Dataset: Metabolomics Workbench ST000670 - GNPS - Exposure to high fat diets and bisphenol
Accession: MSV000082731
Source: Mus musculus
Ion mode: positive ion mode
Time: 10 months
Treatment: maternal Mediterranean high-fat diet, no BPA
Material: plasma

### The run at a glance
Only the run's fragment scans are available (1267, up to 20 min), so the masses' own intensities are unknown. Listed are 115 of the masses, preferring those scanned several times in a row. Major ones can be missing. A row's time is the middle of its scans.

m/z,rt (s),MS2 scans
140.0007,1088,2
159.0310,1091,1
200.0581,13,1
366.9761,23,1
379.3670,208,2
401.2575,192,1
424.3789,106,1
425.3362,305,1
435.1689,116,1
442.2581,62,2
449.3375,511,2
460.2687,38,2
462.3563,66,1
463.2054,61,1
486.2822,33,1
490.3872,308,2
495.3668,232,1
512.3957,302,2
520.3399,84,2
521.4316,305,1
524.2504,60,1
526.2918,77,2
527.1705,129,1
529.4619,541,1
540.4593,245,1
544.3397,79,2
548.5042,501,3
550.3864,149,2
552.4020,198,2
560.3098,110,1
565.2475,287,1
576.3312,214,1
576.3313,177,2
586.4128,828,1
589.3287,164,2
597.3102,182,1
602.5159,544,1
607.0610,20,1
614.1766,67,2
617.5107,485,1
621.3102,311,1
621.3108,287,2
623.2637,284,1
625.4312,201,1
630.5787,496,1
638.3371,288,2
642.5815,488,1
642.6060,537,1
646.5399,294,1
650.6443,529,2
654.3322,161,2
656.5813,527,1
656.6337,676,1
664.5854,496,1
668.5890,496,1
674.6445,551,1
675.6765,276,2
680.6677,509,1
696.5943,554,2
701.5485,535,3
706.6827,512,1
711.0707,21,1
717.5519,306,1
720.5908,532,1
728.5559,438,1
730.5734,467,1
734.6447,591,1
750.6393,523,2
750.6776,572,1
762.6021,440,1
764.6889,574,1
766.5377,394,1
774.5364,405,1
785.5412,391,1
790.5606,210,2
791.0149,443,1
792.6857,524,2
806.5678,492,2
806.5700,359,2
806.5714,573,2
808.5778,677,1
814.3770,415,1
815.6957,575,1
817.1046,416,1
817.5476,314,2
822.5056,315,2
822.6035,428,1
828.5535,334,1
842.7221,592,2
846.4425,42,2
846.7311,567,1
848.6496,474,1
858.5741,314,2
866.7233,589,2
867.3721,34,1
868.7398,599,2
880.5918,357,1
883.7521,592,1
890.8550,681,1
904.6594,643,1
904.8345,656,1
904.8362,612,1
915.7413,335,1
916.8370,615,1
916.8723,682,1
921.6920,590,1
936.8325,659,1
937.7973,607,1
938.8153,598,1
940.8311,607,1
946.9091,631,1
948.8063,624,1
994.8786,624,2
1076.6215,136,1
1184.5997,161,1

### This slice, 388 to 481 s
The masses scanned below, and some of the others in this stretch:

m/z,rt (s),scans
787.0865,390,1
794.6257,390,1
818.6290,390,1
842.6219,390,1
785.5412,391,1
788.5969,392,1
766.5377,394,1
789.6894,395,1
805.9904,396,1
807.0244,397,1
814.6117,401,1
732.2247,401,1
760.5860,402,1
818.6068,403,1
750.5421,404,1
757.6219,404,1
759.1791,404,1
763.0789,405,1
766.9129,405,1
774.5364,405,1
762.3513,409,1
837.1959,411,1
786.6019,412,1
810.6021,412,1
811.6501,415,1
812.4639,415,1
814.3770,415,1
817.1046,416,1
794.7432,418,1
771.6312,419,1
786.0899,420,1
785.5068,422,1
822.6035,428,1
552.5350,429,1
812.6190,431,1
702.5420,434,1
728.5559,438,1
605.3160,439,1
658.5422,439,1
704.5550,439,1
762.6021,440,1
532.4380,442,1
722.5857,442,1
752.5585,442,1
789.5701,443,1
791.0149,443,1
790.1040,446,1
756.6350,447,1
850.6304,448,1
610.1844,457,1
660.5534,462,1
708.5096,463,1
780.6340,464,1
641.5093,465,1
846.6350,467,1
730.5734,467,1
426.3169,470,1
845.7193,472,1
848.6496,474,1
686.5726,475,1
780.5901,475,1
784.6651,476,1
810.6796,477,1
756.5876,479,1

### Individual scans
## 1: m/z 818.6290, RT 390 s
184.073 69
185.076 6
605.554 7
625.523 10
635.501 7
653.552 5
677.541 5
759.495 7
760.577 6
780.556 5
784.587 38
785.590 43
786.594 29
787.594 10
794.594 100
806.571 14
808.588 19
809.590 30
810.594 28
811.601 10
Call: Ion formula probably C45H89NO9P+.

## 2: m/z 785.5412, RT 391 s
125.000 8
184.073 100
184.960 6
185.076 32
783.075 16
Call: Ion formula probably C42H78N2O9P+.
Annotated peaks: 184.073 C5H15NO4P+ | 125.000 C2H6O4P+

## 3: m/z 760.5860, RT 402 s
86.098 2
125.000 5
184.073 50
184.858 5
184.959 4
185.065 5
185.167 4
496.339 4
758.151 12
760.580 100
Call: Level 3: PC 34:1 | C42H82NO8P | [M+H]+. Sum composition; the individual chains are not resolved.
Annotated peaks: 760.580 C42H83NO8P+ precursor | 496.339 C24H51NO7P+ | 184.073 C5H15NO4P+ | 125.000 C2H6O4P+ | 86.098 C5H12N+

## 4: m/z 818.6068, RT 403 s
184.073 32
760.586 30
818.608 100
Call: Lipid: PC O-40:7 (C48H84NO7P, [M+H]+).
Annotated peaks: 818.608 C48H85NO7P+ precursor | 184.073 C5H15NO4P+

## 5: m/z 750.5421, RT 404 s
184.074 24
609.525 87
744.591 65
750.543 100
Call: Ion formula probably C43H77NO7P+.
Annotated peaks: 750.543 C43H77NO7P+ precursor | 609.525 C41H69O3+ (loss of C2H8NO4P) | 184.074 C5H15NO4P+

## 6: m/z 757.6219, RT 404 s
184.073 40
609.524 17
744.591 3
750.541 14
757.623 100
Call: Level 3: SM 38:2;O2 | C43H85N2O6P | [M+H]+. Only the total of carbons and double bonds is known.
Annotated peaks: 757.623 C43H86N2O6P+ precursor | 184.073 C5H15NO4P+

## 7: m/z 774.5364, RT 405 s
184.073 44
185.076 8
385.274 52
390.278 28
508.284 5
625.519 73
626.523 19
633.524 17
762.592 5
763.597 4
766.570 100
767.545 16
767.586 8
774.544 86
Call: Ion formula probably C45H77NO7P+.
Annotated peaks: 774.544 C45H77NO7P+ precursor | 633.524 C43H69O3+ (loss of C2H8NO4P) | 508.284 C27H43NO6P+ | 184.073 C5H15NO4P+

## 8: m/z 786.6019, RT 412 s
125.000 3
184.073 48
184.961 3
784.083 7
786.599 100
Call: Fragments are those of a phosphatidylcholine. Mass fits PC 36:2, C44H84NO8P, as [M+H]+. Sum composition; the individual chains are not resolved.
Annotated peaks: 786.599 C44H85NO8P+ precursor | 184.073 C5H15NO4P+ | 125.000 C2H6O4P+

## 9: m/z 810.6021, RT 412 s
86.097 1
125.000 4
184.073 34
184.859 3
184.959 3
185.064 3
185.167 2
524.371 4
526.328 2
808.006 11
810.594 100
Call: Lipid: PC 38:4 (C46H84NO8P, [M+H]+).
Annotated peaks: 810.594 C46H85NO8P+ precursor | 526.328 C28H49NO6P+ | 524.371 C26H55NO7P+ | 184.073 C5H15NO4P+ | 125.000 C2H6O4P+ | 86.097 C5H12N+

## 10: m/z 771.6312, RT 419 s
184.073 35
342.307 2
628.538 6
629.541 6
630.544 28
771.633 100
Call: A weak lead: SM 39:2;O2, C44H87N2O6P, [M+H]+.
Annotated peaks: 771.633 C44H88N2O6P+ precursor | 184.073 C5H15NO4P+

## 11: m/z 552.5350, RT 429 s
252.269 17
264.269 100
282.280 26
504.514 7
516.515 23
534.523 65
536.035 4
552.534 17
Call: Lipid: Cer 18:1;O2/17:0 (C35H69NO3, [M+H]+). Double-bond positions are not determined.
Annotated peaks: 552.534 C35H70NO3+ precursor | 534.523 C35H68NO2+ (loss of H2O) | 516.515 C35H66NO+ (loss of 2 H2O) | 504.514 C34H66NO+ (loss of CH4O2) | 282.280 C18H36NO+ | 264.269 C18H34N+ | 252.269 C17H34N+

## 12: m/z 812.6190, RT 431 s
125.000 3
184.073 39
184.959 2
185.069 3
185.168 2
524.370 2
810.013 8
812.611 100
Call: phosphatidylcholine; PC 38:3; C46H86NO8P; [M+H]+.
Annotated peaks: 812.611 C46H87NO8P+ precursor | 524.370 C26H55NO7P+ | 184.073 C5H15NO4P+ | 125.000 C2H6O4P+

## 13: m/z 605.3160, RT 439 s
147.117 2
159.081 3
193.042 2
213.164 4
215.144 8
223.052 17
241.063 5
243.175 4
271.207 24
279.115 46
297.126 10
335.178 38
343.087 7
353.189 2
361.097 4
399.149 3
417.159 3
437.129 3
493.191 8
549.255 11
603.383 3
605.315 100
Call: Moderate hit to Bis (2,4-di-tert-butylphenyl) pentaerythritol diphosphite, CC(C)(C)c1ccc(OP2OCC3(CO2)COP(Oc2ccc(C(C)(C)C)cc2C(C)(C)C)OC3)c(C(C)(C)C)c1; C33H50O6P2 as [M+H]+. The formula is firmer than the structure.
Annotated peaks: 605.315 C33H51O6P2+ precursor | 335.178 C19H28O3P+ | 271.207 C19H27O+ | 243.175 C17H23O+ | 215.144 C15H19O+ | 213.164 C16H21+ | 159.081 C11H11O+

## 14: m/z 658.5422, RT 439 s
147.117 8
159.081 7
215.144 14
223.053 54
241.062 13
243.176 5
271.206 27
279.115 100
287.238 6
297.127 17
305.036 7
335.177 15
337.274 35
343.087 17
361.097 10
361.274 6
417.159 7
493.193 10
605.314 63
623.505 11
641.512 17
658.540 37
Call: Fragments are those of a diacylglycerol. Mass fits DG 18:2_20:4, C41H68O5, as [M+NH4]+.
Annotated peaks: 658.540 C41H72NO5+ precursor | 641.512 C41H69O5+ (loss of NH3) | 623.505 C41H67O4+ (loss of H2O + NH3) | 361.274 C23H37O3+ | 337.274 C21H37O3+ | 287.238 C20H31O+ | 271.206 C19H27O+ | 243.176 C17H23O+ | 215.144 C15H19O+ | 159.081 C11H11O+ | 147.117 C11H15+

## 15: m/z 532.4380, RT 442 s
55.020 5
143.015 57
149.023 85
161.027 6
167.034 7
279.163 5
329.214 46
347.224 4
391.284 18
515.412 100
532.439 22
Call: Mass differences fit NH3 to 515.412. Ranked ion formulas (unconfirmed): C30H62NO4S+ 0.50. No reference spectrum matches.

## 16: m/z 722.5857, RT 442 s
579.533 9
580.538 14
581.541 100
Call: Ranked ion formulas (unconfirmed): C43H81NO5P+ 0.27. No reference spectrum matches.

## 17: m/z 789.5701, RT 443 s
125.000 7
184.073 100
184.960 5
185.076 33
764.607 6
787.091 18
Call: Ion formula probably C42H82N2O9P+.
Annotated peaks: 184.073 C5H15NO4P+ | 125.000 C2H6O4P+

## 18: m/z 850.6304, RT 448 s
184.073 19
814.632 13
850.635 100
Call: Ion C49H89NO8P+, likely [M+H]+ of C49H88NO8P; structure open. This scan alone may not settle the call.
Annotated peaks: 850.635 C49H89NO8P+ precursor | 184.073 C5H15NO4P+

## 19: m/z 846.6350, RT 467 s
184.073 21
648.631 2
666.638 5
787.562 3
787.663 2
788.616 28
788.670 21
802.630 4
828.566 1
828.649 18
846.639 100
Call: Ion formula probably C48H90NNaO7P+. This scan alone may not settle the call.

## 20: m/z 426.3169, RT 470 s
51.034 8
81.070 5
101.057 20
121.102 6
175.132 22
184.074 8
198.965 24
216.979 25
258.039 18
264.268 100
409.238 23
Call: Fragments with one fitting formula: 121.102 C9H13+, 81.070 C6H9+. Formula: undetermined. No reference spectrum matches.

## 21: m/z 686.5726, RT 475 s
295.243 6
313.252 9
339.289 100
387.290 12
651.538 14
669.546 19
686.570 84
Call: Lipid: DG 18:1_22:5 (C43H72O5, [M+NH4]+).
Annotated peaks: 686.570 C43H76NO5+ precursor | 669.546 C43H73O5+ (loss of NH3) | 651.538 C43H71O4+ (loss of H2O + NH3) | 387.290 C25H39O3+ | 339.289 C21H39O3+ | 313.252 C22H33O+ | 295.243 C22H31+

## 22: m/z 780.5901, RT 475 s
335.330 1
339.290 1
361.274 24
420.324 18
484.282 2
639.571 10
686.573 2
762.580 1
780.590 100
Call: Ion C45H83NO7P+, likely [M+H]+ of C45H82NO7P; structure open.
Annotated peaks: 780.590 C45H83NO7P+ precursor | 762.580 C45H81NO6P+ (loss of H2O) | 639.571 C43H75O3+ (loss of C2H8NO4P) | 484.282 C25H43NO6P+ | 361.274 C23H37O3+ | 339.290 C21H39O3+ | 335.330 C23H43O+

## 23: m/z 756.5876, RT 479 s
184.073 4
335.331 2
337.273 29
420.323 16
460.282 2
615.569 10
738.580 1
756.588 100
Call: Ion formula C43H83NO7P+; adduct and structure open.
Annotated peaks: 756.588 C43H83NO7P+ precursor | 738.580 C43H81NO6P+ (loss of H2O) | 615.569 C41H75O3+ (loss of C2H8NO4P) | 460.282 C23H43NO6P+ | 420.323 C22H47NO4P+ | 337.273 C21H37O3+ | 335.331 C23H43O+ | 184.073 C5H15NO4P+

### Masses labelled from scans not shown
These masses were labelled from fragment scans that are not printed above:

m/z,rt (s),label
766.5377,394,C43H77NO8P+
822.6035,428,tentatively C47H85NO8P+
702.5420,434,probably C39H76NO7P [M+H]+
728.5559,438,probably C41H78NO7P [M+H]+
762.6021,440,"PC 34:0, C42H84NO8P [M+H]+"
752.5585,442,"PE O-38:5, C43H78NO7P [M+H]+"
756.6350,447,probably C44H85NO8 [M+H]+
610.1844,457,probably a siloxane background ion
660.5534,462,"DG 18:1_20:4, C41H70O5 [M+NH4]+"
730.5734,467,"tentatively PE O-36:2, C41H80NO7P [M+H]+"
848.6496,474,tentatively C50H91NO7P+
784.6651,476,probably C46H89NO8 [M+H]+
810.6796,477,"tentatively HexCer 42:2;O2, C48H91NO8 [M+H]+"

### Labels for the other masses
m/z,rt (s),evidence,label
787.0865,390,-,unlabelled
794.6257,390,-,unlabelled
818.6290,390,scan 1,tentatively C45H89NO9P+
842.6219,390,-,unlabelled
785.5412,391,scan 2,tentatively C42H78N2O9P+
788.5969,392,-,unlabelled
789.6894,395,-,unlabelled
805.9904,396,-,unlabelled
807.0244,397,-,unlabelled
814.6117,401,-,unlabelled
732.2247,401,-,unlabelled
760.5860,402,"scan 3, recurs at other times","PC 34:1, C42H82NO8P [M+H]+ (perhaps background, or a peak's tail)"
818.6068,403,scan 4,"PC O-40:7, C48H84NO7P [M+H]+"
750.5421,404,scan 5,tentatively C43H77NO7P+
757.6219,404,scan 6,"SM 38:2;O2, C43H85N2O6P [M+H]+"
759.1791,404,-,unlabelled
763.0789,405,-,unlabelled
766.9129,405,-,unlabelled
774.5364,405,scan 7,tentatively C45H77NO7P+
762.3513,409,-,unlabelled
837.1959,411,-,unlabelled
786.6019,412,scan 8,"PC 36:2, C44H84NO8P [M+H]+"
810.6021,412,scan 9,"PC 38:4, C46H84NO8P [M+H]+"
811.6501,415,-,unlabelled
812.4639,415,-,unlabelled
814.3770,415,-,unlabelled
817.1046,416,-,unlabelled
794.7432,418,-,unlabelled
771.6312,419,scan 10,"tentatively SM 39:2;O2, C44H87N2O6P [M+H]+"
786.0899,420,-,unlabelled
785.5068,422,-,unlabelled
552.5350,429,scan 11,"Cer 18:1;O2/17:0, C35H69NO3 [M+H]+"
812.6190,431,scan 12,"PC 38:3, C46H86NO8P [M+H]+"
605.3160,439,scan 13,"tentatively Bis (2,4-di-tert-butylphenyl) pentaerythritol diphosphite or an isomer, C33H50O6P2 [M+H]+, usually a lab contaminant"
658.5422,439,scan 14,"DG 18:2_20:4, C41H68O5 [M+NH4]+"
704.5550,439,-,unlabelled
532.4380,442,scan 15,unlabelled
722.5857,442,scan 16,unlabelled
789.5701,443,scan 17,tentatively C42H82N2O9P+
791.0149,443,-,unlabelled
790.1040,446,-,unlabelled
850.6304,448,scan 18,probably C49H88NO8P [M+H]+
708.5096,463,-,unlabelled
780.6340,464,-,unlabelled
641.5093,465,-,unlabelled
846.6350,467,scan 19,tentatively C48H90NNaO7P+
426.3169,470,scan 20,unlabelled
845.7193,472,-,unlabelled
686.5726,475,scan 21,"DG 18:1_22:5, C43H72O5 [M+NH4]+"
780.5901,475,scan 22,probably C45H82NO7P [M+H]+
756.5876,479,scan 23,C43H83NO7P+